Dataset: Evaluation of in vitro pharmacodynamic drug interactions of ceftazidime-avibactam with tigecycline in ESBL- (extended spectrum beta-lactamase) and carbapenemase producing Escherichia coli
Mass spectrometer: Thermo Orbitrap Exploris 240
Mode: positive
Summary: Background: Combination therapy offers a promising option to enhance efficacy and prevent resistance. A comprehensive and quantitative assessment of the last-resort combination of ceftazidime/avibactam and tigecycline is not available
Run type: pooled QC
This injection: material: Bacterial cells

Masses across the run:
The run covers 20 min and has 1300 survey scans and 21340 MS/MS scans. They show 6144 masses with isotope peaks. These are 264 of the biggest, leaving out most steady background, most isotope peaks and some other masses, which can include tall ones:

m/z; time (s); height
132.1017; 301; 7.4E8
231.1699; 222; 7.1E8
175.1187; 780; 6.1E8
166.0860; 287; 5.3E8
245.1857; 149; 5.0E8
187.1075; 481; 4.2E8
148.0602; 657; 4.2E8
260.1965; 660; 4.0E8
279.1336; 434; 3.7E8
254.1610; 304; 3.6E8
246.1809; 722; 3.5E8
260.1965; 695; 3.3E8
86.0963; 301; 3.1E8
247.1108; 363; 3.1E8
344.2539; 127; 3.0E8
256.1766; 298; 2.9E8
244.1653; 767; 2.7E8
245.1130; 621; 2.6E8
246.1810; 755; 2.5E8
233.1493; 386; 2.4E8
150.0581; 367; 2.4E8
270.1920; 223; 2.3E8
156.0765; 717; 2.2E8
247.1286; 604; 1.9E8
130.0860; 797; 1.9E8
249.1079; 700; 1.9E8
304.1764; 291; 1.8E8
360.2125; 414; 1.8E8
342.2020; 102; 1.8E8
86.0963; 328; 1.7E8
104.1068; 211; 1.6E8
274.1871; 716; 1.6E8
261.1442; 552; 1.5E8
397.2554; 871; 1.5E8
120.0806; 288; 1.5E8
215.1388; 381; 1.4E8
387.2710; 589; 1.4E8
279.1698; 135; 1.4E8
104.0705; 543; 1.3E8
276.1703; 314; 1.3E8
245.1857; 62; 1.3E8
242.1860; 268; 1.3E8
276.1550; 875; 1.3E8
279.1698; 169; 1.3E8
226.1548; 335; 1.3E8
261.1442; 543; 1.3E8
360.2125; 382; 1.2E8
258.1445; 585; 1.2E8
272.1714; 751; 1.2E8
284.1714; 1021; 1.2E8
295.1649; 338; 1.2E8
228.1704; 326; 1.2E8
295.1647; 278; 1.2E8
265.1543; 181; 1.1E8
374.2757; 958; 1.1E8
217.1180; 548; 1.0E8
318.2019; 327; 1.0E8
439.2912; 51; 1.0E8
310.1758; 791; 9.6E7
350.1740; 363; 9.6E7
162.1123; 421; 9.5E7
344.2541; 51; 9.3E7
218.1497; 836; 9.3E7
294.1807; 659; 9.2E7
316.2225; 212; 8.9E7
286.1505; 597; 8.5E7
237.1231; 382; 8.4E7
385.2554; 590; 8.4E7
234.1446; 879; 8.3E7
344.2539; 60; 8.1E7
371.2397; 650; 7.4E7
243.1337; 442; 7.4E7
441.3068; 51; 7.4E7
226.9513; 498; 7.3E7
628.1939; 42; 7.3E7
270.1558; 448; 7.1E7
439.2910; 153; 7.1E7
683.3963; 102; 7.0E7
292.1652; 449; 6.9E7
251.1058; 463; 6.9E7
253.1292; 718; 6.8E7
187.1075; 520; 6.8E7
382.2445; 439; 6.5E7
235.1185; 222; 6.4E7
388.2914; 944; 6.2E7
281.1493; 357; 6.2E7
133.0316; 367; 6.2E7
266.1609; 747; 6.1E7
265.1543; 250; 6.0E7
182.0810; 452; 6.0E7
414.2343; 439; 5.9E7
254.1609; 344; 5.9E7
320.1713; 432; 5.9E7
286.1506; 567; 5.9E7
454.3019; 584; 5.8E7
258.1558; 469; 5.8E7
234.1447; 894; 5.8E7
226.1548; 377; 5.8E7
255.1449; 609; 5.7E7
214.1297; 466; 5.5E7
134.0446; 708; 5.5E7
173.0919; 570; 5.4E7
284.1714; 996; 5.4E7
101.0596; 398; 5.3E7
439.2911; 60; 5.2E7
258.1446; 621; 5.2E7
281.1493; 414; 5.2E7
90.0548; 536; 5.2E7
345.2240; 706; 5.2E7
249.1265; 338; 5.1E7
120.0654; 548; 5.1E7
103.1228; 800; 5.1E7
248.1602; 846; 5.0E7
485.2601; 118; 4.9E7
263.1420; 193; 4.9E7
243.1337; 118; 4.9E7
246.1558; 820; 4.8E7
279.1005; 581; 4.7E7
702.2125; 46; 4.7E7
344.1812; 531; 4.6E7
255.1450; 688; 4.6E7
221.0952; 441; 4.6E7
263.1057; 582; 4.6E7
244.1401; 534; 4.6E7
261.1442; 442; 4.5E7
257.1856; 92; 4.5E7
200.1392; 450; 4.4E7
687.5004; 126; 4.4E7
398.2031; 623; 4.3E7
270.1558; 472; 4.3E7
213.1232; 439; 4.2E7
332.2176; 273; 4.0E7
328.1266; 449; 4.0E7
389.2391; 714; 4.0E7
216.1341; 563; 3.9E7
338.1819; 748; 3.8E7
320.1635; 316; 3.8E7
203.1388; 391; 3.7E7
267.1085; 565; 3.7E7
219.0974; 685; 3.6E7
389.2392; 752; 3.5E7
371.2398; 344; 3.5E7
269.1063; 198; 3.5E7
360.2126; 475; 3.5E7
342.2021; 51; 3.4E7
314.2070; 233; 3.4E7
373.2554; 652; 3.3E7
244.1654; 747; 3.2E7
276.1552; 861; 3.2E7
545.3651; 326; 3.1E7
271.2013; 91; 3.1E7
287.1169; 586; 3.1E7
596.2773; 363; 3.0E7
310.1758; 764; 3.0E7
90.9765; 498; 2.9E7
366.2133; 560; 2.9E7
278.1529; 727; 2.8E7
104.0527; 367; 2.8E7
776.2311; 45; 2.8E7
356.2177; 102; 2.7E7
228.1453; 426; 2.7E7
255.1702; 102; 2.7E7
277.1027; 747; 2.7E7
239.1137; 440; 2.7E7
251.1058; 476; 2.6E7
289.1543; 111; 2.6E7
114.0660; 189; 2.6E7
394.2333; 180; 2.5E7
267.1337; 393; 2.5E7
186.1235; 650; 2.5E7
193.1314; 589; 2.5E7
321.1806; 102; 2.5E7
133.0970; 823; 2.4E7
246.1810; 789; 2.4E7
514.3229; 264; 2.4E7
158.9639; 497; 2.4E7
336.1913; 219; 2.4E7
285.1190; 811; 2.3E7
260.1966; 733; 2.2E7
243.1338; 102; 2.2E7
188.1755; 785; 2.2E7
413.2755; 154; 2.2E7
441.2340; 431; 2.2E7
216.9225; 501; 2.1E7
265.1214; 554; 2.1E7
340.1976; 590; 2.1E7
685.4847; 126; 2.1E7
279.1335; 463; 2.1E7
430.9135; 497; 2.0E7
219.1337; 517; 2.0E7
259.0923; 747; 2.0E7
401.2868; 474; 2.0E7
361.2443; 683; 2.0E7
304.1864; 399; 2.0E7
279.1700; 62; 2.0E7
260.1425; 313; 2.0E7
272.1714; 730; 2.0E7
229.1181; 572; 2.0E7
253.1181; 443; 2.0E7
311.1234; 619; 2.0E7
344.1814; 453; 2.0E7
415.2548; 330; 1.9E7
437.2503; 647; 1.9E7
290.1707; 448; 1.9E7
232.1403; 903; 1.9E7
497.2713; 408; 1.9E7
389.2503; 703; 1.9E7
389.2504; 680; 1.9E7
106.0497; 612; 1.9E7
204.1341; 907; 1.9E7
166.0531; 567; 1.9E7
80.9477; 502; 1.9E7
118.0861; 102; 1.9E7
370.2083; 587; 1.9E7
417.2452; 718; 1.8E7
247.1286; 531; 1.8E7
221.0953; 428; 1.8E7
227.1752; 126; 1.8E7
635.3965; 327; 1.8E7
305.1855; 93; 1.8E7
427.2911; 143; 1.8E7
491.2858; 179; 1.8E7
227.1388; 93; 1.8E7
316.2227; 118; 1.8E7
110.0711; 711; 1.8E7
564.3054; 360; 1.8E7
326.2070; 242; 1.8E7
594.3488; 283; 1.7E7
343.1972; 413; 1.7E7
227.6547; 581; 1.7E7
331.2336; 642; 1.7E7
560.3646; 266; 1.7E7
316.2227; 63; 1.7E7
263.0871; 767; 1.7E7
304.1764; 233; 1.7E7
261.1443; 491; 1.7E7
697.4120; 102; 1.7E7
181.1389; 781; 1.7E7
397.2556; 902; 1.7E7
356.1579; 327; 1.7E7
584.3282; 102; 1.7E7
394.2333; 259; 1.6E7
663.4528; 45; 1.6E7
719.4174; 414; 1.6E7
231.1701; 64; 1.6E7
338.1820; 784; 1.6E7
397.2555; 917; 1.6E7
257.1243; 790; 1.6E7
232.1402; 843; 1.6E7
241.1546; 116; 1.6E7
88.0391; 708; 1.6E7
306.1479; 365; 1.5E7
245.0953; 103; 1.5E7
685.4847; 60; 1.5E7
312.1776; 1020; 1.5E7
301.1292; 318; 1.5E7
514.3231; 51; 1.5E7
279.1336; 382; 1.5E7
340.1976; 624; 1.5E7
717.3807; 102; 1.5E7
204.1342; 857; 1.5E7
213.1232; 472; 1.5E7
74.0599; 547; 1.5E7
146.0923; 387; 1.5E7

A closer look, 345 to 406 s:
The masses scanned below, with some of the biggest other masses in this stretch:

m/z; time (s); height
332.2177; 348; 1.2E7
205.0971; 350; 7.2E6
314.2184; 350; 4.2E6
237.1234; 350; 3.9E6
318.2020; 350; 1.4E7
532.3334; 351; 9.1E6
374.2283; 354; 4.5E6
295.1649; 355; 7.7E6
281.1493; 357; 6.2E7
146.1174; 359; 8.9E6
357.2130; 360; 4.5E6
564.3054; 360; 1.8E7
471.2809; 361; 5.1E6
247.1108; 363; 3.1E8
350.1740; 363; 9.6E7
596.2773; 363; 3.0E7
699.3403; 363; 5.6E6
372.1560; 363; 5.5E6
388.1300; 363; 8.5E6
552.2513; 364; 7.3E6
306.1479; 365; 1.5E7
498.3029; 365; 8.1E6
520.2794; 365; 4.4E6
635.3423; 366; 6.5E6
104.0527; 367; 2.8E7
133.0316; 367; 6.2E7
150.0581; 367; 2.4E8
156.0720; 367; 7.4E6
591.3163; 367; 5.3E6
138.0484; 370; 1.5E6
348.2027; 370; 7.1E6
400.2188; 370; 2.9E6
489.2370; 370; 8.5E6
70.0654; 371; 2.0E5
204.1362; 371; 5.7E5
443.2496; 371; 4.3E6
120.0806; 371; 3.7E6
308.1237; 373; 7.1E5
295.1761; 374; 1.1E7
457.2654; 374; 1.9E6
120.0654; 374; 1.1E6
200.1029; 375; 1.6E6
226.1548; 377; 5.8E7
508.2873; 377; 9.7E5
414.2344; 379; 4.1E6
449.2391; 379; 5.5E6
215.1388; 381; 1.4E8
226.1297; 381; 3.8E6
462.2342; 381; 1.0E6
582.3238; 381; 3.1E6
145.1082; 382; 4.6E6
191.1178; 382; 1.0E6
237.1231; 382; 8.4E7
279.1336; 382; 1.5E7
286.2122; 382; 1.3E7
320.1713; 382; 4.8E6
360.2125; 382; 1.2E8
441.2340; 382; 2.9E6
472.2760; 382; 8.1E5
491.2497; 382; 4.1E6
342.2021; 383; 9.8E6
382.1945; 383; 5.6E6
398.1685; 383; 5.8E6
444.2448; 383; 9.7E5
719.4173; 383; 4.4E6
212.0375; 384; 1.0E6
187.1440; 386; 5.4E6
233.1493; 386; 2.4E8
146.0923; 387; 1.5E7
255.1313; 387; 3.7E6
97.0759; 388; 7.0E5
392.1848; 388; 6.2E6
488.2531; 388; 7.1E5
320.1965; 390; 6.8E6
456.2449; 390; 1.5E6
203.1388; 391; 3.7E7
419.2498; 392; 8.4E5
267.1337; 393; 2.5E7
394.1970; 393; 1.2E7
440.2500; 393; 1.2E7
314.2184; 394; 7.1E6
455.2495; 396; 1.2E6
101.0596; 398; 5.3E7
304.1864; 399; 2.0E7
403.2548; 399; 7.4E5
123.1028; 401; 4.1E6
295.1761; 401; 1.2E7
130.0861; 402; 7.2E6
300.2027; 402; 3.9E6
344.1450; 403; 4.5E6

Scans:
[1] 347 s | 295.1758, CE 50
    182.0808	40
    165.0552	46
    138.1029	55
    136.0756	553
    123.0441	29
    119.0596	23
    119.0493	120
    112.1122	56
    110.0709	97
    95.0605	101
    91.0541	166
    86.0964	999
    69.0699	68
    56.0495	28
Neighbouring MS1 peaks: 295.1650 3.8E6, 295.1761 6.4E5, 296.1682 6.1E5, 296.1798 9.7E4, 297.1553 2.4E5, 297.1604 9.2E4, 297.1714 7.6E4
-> Ion formula probably C14H23N4O3+. Another ion of the same compound would help confirm this. Confidence 0.55. The spectrum may be mixed.
Peak assignments: 69.0699: C5H9+; 86.0964: C5H12N+; 91.0541: C7H7+; 95.0605: C5H7N2+; 110.0709: C5H8N3+; 112.1122: C7H14N+; 119.0493: C8H7O+; 136.0756: C8H10NO+; 138.1029: C7H12N3+; 165.0552: C9H9O3+

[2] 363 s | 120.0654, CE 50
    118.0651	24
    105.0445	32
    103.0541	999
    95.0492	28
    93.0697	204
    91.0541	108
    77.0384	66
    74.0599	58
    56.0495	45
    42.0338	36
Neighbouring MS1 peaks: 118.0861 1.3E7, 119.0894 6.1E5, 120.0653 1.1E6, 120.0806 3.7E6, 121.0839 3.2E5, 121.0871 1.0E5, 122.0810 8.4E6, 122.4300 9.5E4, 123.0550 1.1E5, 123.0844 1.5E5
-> Ion formula C4H10NO3+; adduct and structure open. The spectrum may be mixed.

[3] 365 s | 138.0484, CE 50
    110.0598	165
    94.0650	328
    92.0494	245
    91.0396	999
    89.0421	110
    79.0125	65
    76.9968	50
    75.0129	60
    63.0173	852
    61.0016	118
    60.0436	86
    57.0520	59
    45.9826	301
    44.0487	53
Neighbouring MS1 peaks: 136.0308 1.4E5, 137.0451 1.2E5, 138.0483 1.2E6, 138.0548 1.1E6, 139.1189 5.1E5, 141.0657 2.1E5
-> Losses from the precursor: C2H5NO2 to 63.0173.

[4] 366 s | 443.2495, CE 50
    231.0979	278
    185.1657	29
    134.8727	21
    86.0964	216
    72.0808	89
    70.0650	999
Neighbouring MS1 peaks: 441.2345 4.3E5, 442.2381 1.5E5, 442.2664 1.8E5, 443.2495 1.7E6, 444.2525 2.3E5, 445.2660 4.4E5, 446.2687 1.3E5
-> Likely formula C20H34N4O7 ([M+H]+, ion C20H35N4O7+). Confidence 0.99.
Peak assignments: 70.0650: C4H8N+; 72.0808: C4H10N+; 86.0964: C5H12N+; 231.0979: C9H15N2O5+
Candidates for C20H34N4O7 [M+H]+, with the chance of each: CCC(C)C(N)C(=O)NC(C(=O)N1CCCC1C(=O)NC(CC(=O)O)C(=O)O)C(C)C (in silico) 0.08; CCC(C)C(NC(=O)C(N)C(C)C)C(=O)N1CCCC1C(=O)NC(CC(=O)O)C(=O)O (in silico) 0.03; something else 0.89

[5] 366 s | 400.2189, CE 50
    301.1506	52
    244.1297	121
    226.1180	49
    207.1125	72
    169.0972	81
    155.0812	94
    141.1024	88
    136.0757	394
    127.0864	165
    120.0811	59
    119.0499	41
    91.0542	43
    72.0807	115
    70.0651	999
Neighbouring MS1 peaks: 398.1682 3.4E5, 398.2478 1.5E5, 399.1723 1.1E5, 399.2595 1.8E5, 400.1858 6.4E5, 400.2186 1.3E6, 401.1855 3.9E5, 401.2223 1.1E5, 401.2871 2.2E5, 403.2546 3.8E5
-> Likely formula C17H29N5O6 ([M+H]+, ion C17H30N5O6+). Confidence 0.97.
Peak assignments: 70.0651: C4H8N+; 72.0807: C4H10N+; 91.0542: C7H7+; 119.0499: C8H7O+; 120.0811: C8H10N+; 127.0864: C6H11N2O+; 136.0757: C8H10NO+; 141.1024: C7H13N2O+; 155.0812: C7H11N2O2+; 169.0972: C8H13N2O2+; 207.1125: C11H15N2O2+; 226.1180: C10H16N3O3+; 244.1297: C10H18N3O4+; 301.1506: C12H21N4O5+ (loss of C5H9NO)
Candidates for C17H29N5O6 [M+H]+, with the chance of each: CC(NC(=O)C1CCCN1C(=O)CNC(=O)C(N)C(C)C)C(=O)NCC(=O)O (in silico) 0.20; something else 0.80

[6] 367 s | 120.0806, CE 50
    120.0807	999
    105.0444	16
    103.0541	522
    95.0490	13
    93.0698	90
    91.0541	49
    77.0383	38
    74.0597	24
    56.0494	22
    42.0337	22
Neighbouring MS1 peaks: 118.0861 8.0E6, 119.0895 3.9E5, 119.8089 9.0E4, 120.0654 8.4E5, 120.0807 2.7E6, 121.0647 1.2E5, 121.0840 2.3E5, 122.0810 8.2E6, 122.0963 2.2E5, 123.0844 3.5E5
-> Ion formula C8H10N+; adduct and structure open. Possibly formed in the source. Confidence 1.00.
Peak assignments: 42.0337: C2H4N+ (loss of C6H6); 56.0494: C3H6N+ (loss of C5H4); 77.0383: C6H5+ (loss of C2H5N); 91.0541: C7H7+ (loss of CH3N); 93.0698: C7H9+ (loss of HCN); 103.0541: C8H7+ (loss of NH3); 120.0807: C8H10N+ (precursor)

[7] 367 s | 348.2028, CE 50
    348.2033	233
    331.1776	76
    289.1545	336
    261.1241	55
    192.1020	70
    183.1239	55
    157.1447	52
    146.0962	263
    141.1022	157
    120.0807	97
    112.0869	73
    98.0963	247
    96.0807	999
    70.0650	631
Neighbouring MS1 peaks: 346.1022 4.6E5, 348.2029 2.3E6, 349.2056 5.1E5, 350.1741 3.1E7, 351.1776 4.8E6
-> Ion formula C17H26N5O3+; adduct and structure open. Confidence 0.93. Likely class: Carboxylic acids and derivatives.
Peak assignments: 70.0650: C4H8N+; 96.0807: C6H10N+; 98.0963: C6H12N+; 112.0869: C5H10N3+; 120.0807: C8H10N+; 141.1022: C7H13N2O+; 146.0962: C10H12N+; 157.1447: C7H17N4+; 183.1239: C8H15N4O+; 192.1020: C11H14NO2+; 261.1241: C14H17N2O3+ (loss of C3H9N3); 289.1545: C16H21N2O3+ (loss of CH5N3); 348.2033: C17H26N5O3+ (precursor)

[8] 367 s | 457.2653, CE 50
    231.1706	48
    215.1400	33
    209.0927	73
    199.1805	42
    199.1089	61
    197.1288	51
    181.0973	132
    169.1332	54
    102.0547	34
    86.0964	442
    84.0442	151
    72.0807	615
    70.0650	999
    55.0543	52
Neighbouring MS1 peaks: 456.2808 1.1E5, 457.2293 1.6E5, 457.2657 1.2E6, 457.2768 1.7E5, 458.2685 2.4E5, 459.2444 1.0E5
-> Ion formula C21H37N4O7+; adduct and structure open. Confidence 0.98.
Peak assignments: 55.0543: C4H7+; 70.0650: C4H8N+; 72.0807: C4H10N+; 84.0442: C4H6NO+; 86.0964: C5H12N+; 169.1332: C9H17N2O+; 181.0973: C9H13N2O2+; 197.1288: C10H17N2O2+; 199.1805: C11H23N2O+; 209.0927: C10H13N2O3+; 231.1706: C11H23N2O3+

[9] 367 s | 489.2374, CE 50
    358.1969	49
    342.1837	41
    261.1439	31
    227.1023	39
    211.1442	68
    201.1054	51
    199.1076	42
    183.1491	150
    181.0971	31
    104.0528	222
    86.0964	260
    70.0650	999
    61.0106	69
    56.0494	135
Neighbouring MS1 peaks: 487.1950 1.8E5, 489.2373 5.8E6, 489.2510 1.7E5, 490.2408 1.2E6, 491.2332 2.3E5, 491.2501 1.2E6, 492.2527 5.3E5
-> Likely formula C21H36N4O7S ([M+H]+, ion C21H37N4O7S+). Confidence 0.97. Likely class: Polypeptides.
Peak assignments: 56.0494: C3H6N+; 61.0106: C2H5S+; 70.0650: C4H8N+; 86.0964: C5H12N+; 104.0528: C4H10NS+; 183.1491: C10H19N2O+; 199.1076: C9H15N2O3+; 201.1054: C9H17N2OS+; 211.1442: C11H19N2O2+; 342.1837: C16H28N3O3S+; 358.1969: C16H28N3O6+
Candidates for C21H36N4O7S [M+H]+, with the chance of each: CCC(C)C(NC(=O)C1CCCN1C(=O)C(N)CCSC)C(=O)NC(CCC(=O)O)C(=O)O (in silico) 0.15; something else 0.85

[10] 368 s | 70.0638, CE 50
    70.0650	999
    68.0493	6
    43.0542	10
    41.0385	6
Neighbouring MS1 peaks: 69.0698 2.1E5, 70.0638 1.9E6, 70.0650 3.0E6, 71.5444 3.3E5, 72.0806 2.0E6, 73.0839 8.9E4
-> Comes out with scan 4, which has this ion among its fragments, so it may be a piece broken off in the ion source. From this scan alone: Ion formula probably C4H8N+. Confidence 0.88.
Peak assignments: 41.0385: C3H5+ (loss of CH3N); 43.0542: C3H7+ (loss of HCN); 70.0650: C4H8N+ (precursor)

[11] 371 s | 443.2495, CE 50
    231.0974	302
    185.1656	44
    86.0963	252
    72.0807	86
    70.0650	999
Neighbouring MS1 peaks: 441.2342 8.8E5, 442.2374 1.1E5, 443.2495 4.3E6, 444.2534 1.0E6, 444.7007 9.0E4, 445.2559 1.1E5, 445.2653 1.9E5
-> Likely formula C20H34N4O7 ([M+H]+, ion C20H35N4O7+). Confidence 0.99.
Peak assignments: 70.0650: C4H8N+; 72.0807: C4H10N+; 86.0963: C5H12N+; 185.1656: C10H21N2O+; 231.0974: C9H15N2O5+
Candidates for C20H34N4O7 [M+H]+, with the chance of each: CCC(C)C(N)C(=O)NC(C(=O)N1CCCC1C(=O)NC(CC(=O)O)C(=O)O)C(C)C (in silico) 0.08; CCC(C)C(NC(=O)C(N)C(C)C)C(=O)N1CCCC1C(=O)NC(CC(=O)O)C(=O)O (in silico) 0.03; something else 0.89

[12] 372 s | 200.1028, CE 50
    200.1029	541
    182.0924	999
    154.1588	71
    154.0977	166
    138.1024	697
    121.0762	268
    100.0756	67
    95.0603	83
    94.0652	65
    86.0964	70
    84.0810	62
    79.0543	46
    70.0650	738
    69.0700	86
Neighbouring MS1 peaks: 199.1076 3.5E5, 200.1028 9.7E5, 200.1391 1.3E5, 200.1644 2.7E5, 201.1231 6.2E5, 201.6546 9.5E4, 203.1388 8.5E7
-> Likely formula C8H13N3O3 ([M+H]+, ion C8H14N3O3+). Confidence 0.75. Likely class: Carboxylic acids and derivatives.
Peak assignments: 69.0700: C5H9+; 70.0650: C4H8N+; 79.0543: C6H7+; 84.0810: C5H10N+; 86.0964: C5H12N+; 94.0652: C6H8N+; 95.0603: C5H7N2+; 100.0756: C5H10NO+; 121.0762: C7H9N2+ (loss of CH5NO3); 138.1024: C7H12N3+ (loss of CH2O3); 154.0977: C7H12N3O+ (loss of CH2O2); 182.0924: C8H12N3O2+ (loss of H2O); 200.1029: C8H14N3O3+ (precursor)

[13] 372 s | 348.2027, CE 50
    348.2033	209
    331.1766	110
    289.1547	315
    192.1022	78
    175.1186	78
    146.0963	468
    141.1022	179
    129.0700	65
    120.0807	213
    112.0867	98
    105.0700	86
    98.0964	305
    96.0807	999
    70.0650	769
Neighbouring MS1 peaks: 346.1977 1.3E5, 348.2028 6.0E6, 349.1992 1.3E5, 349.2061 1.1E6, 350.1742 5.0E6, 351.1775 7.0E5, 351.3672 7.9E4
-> Ion formula C17H26N5O3+; adduct and structure open. Confidence 0.93. Likely class: Carboxylic acids and derivatives.
Peak assignments: 70.0650: C4H8N+; 96.0807: C6H10N+; 98.0964: C6H12N+; 105.0700: C8H9+; 112.0867: C5H10N3+; 120.0807: C8H10N+; 129.0700: C10H9+; 141.1022: C7H13N2O+; 146.0963: C10H12N+; 175.1186: C6H15N4O2+; 192.1022: C11H14NO2+; 289.1547: C16H21N2O3+ (loss of CH5N3); 331.1766: C17H23N4O3+ (loss of NH3); 348.2033: C17H26N5O3+ (precursor)

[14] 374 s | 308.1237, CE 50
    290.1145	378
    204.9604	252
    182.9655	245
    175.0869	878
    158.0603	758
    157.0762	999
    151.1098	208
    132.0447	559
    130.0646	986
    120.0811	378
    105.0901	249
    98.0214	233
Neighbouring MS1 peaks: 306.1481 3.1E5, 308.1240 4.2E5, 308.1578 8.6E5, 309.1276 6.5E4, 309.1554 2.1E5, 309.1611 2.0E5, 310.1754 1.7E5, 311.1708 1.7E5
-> Likely formula C14H17N3O5 ([M+H]+, ion C14H18N3O5+). Confidence 0.93. Likely class: Carboxylic acids and derivatives.
Peak assignments: 105.0901: C5H13O2+; 120.0811: C8H10N+; 130.0646: C9H8N+; 132.0447: C8H6NO+; 151.1098: C8H13N3+•; 157.0762: C10H9N2+; 158.0603: C10H8NO+; 175.0869: C10H11N2O+
Candidates for C14H17N3O5 [M+H]+, with the chance of each: NC(CC1C(=O)Nc2ccccc21)C(=O)NC(CO)C(=O)O (in silico) 0.13; something else 0.87

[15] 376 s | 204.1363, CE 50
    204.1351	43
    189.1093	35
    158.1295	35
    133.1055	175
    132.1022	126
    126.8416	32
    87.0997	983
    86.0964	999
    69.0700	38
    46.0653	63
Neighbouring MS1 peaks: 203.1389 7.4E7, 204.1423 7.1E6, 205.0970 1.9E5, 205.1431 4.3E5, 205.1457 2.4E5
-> Small ions: 132.1022 C6H14NO2+, 86.0964 C5H12N+, 46.0653 C2H8N+. Often a marker: 86.0964 (leucine or isoleucine immonium); isomers are possible. The spectrum may be mixed.

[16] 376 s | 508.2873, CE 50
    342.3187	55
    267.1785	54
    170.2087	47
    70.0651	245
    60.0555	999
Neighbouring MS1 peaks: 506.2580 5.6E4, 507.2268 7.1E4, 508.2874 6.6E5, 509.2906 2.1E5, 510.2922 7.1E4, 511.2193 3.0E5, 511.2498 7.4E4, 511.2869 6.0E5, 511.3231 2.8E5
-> C29H36F2N5O+ fits the precursor's mass; [M+H]+ of C29H35F2N5O. Structure not assigned.
Peak assignments: 70.0651: C4H8N+

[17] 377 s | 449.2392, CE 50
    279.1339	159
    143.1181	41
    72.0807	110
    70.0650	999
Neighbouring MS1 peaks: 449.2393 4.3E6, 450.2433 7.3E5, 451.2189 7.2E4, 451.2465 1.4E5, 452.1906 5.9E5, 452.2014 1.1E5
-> Likely formula C22H32N4O6 ([M+H]+, ion C22H33N4O6+). Confidence 1.00. Likely class: Polypeptides.
Peak assignments: 70.0650: C4H8N+; 72.0807: C4H10N+; 143.1181: C7H15N2O+; 279.1339: C14H19N2O4+
Candidates for C22H32N4O6 [M+H]+, with the chance of each: CC(N)C(=O)NC(C(=O)N1CCCC1C(=O)NC(Cc1ccc(O)cc1)C(=O)O)C(C)C (in silico) 0.10; something else 0.90

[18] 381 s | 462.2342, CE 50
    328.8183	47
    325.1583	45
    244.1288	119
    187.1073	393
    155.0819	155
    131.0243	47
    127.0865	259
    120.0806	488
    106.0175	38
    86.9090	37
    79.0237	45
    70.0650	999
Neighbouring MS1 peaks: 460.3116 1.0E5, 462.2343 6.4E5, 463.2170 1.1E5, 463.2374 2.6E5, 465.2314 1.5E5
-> Likely formula C22H31N5O6 ([M+H]+, ion C22H32N5O6+). Confidence 0.99. Likely class: Polypeptides.
Peak assignments: 70.0650: C4H8N+; 120.0806: C8H10N+; 127.0865: C6H11N2O+; 155.0819: C7H11N2O2+; 187.1073: C8H15N2O3+; 244.1288: C10H18N3O4+
Candidates for C22H31N5O6 [M+H]+, with the chance of each: CC(NC(=O)C1CCCN1C(=O)CNC(=O)C(C)NC(=O)C(N)Cc1ccccc1)C(=O)O (in silico) 0.14; CC(N)C(=O)NC(Cc1ccccc1)C(=O)NCC(=O)N1CCCC1C(=O)NC(C)C(=O)O (in silico) 0.07; something else 0.79

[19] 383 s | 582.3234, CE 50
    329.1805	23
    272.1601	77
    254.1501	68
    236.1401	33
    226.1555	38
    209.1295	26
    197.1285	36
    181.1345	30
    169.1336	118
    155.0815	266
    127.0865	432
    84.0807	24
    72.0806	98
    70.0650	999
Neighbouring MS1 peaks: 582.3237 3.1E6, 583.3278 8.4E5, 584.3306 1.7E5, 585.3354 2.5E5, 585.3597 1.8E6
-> Ion formula C26H44N7O8+; adduct and structure open. Confidence 0.94.
Peak assignments: 70.0650: C4H8N+; 72.0806: C4H10N+; 127.0865: C6H11N2O+; 155.0815: C7H11N2O2+; 169.1336: C9H17N2O+; 254.1501: C12H20N3O3+; 272.1601: C12H22N3O4+

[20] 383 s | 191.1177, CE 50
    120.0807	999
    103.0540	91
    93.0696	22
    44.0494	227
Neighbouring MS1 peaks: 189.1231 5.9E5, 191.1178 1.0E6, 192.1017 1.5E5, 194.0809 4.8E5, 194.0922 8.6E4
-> Ion formula C11H15N2O+; adduct and structure open. Confidence 1.00.
Peak assignments: 44.0494: C2H6N+; 103.0540: C8H7+ (loss of C3H8N2O); 120.0807: C8H10N+ (loss of C3H5NO)

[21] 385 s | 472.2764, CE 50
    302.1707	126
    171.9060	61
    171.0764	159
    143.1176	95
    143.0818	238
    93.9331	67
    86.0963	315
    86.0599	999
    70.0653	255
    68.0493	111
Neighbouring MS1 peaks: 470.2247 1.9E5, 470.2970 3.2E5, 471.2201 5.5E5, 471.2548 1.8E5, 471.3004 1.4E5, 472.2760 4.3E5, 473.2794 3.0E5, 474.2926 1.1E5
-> Small ions: 171.0764 C7H11N2O3+, 143.1176 C7H15N2O+, 143.0818 C6H11N2O2+, 86.0963 C5H12N+, 86.0599 C4H8NO+, 70.0653 C4H8N+, 68.0493 C4H6N+. Often a marker: 86.0963 (leucine or isoleucine immonium), 70.0653 (proline immonium); isomers are possible.

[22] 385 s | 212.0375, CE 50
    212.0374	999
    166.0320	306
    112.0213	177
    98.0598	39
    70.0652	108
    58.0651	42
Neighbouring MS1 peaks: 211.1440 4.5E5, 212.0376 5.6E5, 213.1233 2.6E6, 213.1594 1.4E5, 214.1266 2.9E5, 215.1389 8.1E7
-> Likely formula C9H9NO3S ([M+H]+, ion C9H10NO3S+). Confidence 0.81.
Peak assignments: 98.0598: C5H8NO+; 112.0213: C5H6NS+; 166.0320: C8H8NOS+ (loss of CH2O2); 212.0374: C9H10NO3S+ (precursor)

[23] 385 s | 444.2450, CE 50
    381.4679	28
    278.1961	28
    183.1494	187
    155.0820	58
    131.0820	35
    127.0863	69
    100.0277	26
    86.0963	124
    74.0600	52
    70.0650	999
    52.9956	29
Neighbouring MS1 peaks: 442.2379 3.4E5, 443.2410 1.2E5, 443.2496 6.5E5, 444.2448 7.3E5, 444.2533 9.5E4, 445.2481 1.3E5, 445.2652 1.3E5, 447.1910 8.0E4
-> Likely formula C19H33N5O7 ([M+H]+, ion C19H34N5O7+). Confidence 0.99. Likely class: Polypeptides.
Peak assignments: 70.0650: C4H8N+; 74.0600: C3H8NO+; 86.0963: C5H12N+; 127.0863: C6H11N2O+; 155.0820: C7H11N2O2+; 183.1494: C10H19N2O+

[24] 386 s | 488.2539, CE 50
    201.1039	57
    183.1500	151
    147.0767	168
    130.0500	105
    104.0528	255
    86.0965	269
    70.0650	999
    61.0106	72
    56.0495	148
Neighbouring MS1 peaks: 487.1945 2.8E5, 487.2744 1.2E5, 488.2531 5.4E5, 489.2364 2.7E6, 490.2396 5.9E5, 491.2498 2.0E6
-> Ion formula C21H38N5O6S+; adduct and structure open. Confidence 0.99. Likely class: Polypeptides.
Peak assignments: 56.0495: C3H6N+; 61.0106: C2H5S+; 70.0650: C4H8N+; 86.0965: C5H12N+; 104.0528: C4H10NS+; 130.0500: C5H8NO3+; 147.0767: C5H11N2O3+; 183.1500: C10H19N2O+

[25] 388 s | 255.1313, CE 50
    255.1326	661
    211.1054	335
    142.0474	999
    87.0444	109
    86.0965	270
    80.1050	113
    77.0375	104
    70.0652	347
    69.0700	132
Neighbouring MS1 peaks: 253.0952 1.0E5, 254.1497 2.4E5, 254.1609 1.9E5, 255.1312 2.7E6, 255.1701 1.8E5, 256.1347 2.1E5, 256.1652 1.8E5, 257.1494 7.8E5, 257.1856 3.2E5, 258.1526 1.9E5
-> Likely formula C10H20N2O4 ([M+Na]+, ion C10H20N2NaO4+). Confidence 0.98.
Peak assignments: 69.0700: C5H9+; 70.0652: C4H8N+; 86.0965: C5H12N+; 87.0444: C4H7O2+; 142.0474: C4H9NNaO3+; 211.1054: C8H16N2NaO3+ (loss of C2H4O); 255.1326: C10H20N2NaO4+ (precursor)
Candidates for C10H20N2O4 [M+Na]+, with the chance of each: Ile-Thr, CCC(C)C(N)C(=O)NC(C(=O)O)C(C)O 0.07; Thr-Ile, CCC(C)C(NC(=O)C(N)C(C)O)C(=O)O 0.04; Threonylleucine, CC(C)CC(NC(=O)C(N)C(C)O)C(=O)O 0.03; something else 0.86

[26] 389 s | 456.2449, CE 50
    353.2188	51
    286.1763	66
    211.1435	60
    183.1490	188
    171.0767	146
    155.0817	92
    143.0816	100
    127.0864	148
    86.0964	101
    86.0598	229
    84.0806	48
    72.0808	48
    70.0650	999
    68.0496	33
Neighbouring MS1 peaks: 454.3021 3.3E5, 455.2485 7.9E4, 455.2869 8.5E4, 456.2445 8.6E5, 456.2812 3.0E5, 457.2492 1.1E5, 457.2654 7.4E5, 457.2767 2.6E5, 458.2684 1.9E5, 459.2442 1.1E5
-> Likely formula C20H33N5O7 ([M+H]+, ion C20H34N5O7+). Confidence 1.00. Likely class: Polypeptides.
Peak assignments: 70.0650: C4H8N+; 72.0808: C4H10N+; 84.0806: C5H10N+; 86.0598: C4H8NO+; 86.0964: C5H12N+; 127.0864: C6H11N2O+; 143.0816: C6H11N2O2+; 155.0817: C7H11N2O2+; 171.0767: C7H11N2O3+; 183.1490: C10H19N2O+; 211.1435: C11H19N2O2+; 286.1763: C13H24N3O4+; 353.2188: C17H29N4O4+

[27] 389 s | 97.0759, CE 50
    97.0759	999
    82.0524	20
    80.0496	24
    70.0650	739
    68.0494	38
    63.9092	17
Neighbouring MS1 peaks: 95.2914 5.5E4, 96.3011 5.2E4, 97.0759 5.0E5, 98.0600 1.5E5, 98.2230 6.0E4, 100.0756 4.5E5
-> Likely formula C5H8N2 ([M+H]+, ion C5H9N2+). Confidence 0.86.
Peak assignments: 68.0494: C4H6N+ (loss of CH3N); 70.0650: C4H8N+ (loss of HCN); 97.0759: C5H9N2+ (precursor)

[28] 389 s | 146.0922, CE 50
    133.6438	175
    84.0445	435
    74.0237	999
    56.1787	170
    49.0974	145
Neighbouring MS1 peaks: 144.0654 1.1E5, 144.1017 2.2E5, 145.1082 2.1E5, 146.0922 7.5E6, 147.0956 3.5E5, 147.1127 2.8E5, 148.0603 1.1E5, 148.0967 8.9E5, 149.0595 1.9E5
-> Ion formula C5H12N3O2+; adduct and structure open. Confidence 0.99.
Peak assignments: 74.0237: C2H4NO2+ (loss of C3H8N2); 84.0445: C4H6NO+ (loss of CH6N2O)

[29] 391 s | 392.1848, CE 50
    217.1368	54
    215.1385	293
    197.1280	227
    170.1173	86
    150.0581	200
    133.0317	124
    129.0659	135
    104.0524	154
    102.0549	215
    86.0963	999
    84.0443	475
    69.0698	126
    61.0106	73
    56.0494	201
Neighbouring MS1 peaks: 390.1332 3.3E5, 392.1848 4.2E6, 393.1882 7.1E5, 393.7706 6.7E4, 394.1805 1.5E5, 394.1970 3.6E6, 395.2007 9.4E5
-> Likely formula C16H29N3O6S ([M+H]+, ion C16H30N3O6S+). Confidence 1.00.
Peak assignments: 56.0494: C3H6N+; 61.0106: C2H5S+; 69.0698: C5H9+; 84.0443: C4H6NO+; 86.0963: C5H12N+; 102.0549: C4H8NO2+; 104.0524: C4H10NS+; 129.0659: C5H9N2O2+; 133.0317: C5H9O2S+; 150.0581: C5H12NO2S+; 170.1173: C9H16NO2+; 197.1280: C10H17N2O2+; 215.1385: C10H19N2O3+; 217.1368: C10H21N2OS+
Candidates for C16H29N3O6S [M+H]+, with the chance of each: Glu-Ile-Met, CCC(C)C(NC(=O)C(N)CCC(=O)O)C(=O)NC(CCSC)C(=O)O 0.46; Glu-Leu-Met, CSCCC(NC(=O)C(CC(C)C)NC(=O)C(N)CCC(=O)O)C(=O)O 0.07; something else 0.47

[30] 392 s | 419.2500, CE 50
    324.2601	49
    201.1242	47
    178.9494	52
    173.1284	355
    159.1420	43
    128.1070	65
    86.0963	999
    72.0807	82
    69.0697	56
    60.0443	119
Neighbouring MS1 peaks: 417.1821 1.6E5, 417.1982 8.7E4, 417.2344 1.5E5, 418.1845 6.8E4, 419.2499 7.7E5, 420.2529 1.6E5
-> Likely formula C18H34N4O7 ([M+H]+, ion C18H35N4O7+). Confidence 0.95. Likely class: Polypeptides.
Peak assignments: 60.0443: C2H6NO+; 69.0697: C5H9+; 72.0807: C4H10N+; 86.0963: C5H12N+; 128.1070: C7H14NO+; 173.1284: C8H17N2O2+

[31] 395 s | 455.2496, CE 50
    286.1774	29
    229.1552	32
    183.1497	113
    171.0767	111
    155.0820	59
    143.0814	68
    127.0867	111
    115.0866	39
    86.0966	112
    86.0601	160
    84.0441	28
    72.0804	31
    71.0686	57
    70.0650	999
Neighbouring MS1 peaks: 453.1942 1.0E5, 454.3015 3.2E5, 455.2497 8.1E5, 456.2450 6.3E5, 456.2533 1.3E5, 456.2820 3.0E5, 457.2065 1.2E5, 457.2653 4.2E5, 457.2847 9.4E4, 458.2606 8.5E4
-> Ion formula C21H35N4O7+; adduct and structure open. Confidence 0.90.
Peak assignments: 70.0650: C4H8N+; 86.0601: C4H8NO+; 86.0966: C5H12N+; 127.0867: C6H11N2O+; 143.0814: C6H11N2O2+; 155.0820: C7H11N2O2+; 171.0767: C7H11N2O3+; 183.1497: C10H19N2O+

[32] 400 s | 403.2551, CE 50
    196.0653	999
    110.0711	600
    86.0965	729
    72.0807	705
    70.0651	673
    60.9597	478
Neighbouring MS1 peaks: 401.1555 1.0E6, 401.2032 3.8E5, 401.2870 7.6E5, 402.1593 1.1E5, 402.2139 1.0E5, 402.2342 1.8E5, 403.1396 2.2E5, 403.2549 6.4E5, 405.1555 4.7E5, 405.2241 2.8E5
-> Ion formula probably C18H35N4O6+. This spectrum alone may not be enough to confirm it. Confidence 0.62.
Peak assignments: 70.0651: C4H8N+; 72.0807: C4H10N+; 86.0965: C5H12N+; 110.0711: C5H8N3+

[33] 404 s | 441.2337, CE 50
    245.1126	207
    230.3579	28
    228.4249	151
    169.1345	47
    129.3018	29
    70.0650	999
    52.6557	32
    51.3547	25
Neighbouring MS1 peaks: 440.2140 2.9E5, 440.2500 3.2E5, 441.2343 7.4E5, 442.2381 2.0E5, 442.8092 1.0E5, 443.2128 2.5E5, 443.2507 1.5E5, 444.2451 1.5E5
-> Likely formula C20H32N4O7 ([M+H]+, ion C20H33N4O7+). Confidence 1.00. Likely class: Polypeptides.
Peak assignments: 70.0650: C4H8N+; 245.1126: C10H17N2O5+
Candidates for C20H32N4O7 [M+H]+, with the chance of each: CC(C)C(NC(=O)C1CCCN1)C(=O)N1CCCC1C(=O)NC(CCC(=O)O)C(=O)O (in silico) 0.16; CC(C)C(N)C(=O)N1CCCC1C(=O)N1CCCC1C(=O)NC(CCC(=O)O)C(=O)O (in silico) 0.03; something else 0.81

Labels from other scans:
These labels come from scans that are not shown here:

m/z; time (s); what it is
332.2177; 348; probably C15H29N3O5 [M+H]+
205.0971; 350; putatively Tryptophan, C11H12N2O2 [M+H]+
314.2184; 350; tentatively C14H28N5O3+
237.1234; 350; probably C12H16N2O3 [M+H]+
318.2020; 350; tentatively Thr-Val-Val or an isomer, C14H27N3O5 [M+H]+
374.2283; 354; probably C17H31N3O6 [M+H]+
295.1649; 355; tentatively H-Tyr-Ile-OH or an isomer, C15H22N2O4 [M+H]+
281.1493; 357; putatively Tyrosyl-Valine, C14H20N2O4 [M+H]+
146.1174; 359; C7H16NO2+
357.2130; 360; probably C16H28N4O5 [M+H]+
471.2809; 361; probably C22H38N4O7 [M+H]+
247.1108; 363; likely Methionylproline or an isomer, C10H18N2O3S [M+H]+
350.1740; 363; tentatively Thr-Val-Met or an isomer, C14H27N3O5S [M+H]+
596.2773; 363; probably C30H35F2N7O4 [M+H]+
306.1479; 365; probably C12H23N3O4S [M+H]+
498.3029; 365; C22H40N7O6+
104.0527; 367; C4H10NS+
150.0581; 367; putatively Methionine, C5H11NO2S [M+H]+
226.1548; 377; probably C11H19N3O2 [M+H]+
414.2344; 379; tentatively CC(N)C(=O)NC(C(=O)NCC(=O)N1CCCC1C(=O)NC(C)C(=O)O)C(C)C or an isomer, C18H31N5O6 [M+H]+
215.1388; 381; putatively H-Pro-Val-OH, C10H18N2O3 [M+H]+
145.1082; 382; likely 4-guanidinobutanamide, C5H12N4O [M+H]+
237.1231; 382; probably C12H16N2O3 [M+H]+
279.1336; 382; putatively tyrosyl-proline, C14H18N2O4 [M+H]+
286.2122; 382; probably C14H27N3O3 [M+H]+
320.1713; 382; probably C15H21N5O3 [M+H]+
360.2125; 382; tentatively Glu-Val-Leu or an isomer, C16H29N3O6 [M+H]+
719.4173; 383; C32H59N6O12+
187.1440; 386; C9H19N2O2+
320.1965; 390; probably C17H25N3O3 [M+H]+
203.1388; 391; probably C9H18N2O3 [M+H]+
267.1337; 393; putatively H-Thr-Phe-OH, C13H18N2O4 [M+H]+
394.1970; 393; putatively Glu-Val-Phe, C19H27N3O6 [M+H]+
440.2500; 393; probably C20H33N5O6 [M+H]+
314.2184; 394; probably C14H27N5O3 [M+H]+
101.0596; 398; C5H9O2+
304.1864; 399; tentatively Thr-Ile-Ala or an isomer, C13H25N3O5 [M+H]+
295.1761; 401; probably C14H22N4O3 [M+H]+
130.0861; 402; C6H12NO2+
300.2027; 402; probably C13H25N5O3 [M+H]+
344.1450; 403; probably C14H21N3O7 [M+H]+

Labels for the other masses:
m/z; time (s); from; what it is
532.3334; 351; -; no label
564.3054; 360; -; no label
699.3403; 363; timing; probably [2M+H]+ of the molecule that gives 350.1740 (tentatively Thr-Val-Met or an isomer)
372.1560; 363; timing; probably [M+Na]+ of the molecule that gives 350.1740 (tentatively Thr-Val-Met or an isomer)
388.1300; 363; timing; probably [M+K]+ of the molecule that gives 350.1740 (tentatively Thr-Val-Met or an isomer)
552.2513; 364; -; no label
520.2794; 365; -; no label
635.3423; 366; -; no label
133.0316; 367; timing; probably [M+H-NH3]+ of the molecule that gives 150.0581 (putatively Methionine)
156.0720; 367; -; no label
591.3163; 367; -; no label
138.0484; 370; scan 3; no label
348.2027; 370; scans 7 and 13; C17H26N5O3+
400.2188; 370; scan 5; probably C17H29N5O6 [M+H]+
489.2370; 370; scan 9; probably C21H36N4O7S [M+H]+
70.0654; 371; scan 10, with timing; C4H8N+, probably an in-source fragment of the molecule that gives 489.2370 (C21H36N4O7S)
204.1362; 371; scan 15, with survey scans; probably an isotope peak of 203.1388
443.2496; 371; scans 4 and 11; probably C20H34N4O7 [M+H]+
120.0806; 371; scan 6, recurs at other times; C8H10N+ (perhaps background, or a peak's tail)
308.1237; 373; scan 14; probably C14H17N3O5 [M+H]+
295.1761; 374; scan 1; tentatively C14H23N4O3+ (the spectrum may be mixed)
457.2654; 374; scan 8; C21H37N4O7+
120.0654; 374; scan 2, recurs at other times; probably C4H10NO3+ (the spectrum may be mixed) (perhaps background, or a peak's tail)
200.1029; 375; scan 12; probably C8H13N3O3 [M+H]+
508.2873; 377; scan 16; probably C29H35F2N5O [M+H]+
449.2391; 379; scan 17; probably C22H32N4O6 [M+H]+
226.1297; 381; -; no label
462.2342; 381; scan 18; probably C22H31N5O6 [M+H]+
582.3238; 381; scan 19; C26H44N7O8+
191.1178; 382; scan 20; C11H15N2O+
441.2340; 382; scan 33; probably C20H32N4O7 [M+H]+
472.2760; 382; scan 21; no label
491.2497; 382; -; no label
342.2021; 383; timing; probably [M+H-H2O]+ of the molecule that gives 360.2125 (tentatively Glu-Val-Leu or an isomer)
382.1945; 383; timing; probably [M+Na]+ of the molecule that gives 360.2125 (tentatively Glu-Val-Leu or an isomer)
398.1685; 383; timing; probably [M+K]+ of the molecule that gives 360.2125 (tentatively Glu-Val-Leu or an isomer)
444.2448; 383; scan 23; probably C19H33N5O7 [M+H]+
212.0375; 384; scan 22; probably C9H9NO3S [M+H]+
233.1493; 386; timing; probably [M+H]+ of the molecule that gives 255.1313 (C10H20N2O4)
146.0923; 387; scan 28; C5H12N3O2+
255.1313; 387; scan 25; probably C10H20N2O4 [M+Na]+
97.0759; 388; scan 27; probably C5H8N2 [M+H]+
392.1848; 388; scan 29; probably C16H29N3O6S [M+H]+
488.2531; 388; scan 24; C21H38N5O6S+
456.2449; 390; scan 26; probably C20H33N5O7 [M+H]+
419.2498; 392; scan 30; probably C18H34N4O7 [M+H]+
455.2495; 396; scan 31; C21H35N4O7+
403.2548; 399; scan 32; tentatively C18H35N4O6+
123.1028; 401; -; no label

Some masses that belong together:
- At 363 s, 4 masses probably come from one molecule, tentatively Thr-Val-Met or an isomer (C14H27N3O5S): 350.1740 [M+H]+, 372.1560 [M+Na]+, 388.1300 [M+K]+ and 699.3403 [2M+H]+.
- At 367 s, 2 masses probably come from one molecule, putatively Methionine (C5H11NO2S): 150.0581 [M+H]+ and 133.0316 [M+H-NH3]+.
- At 370 s, 2 masses probably come from one molecule, C21H36N4O7S: 489.2370 [M+H]+ and 70.0654 fragment.
- At 382 s, 4 masses probably come from one molecule, tentatively Glu-Val-Leu or an isomer (C16H29N3O6): 360.2125 [M+H]+, 382.1945 [M+Na]+, 398.1685 [M+K]+ and 342.2021 [M+H-H2O]+.
- At 387 s, 2 masses probably come from one molecule, C10H20N2O4: 255.1313 [M+Na]+ and 233.1493 [M+H]+.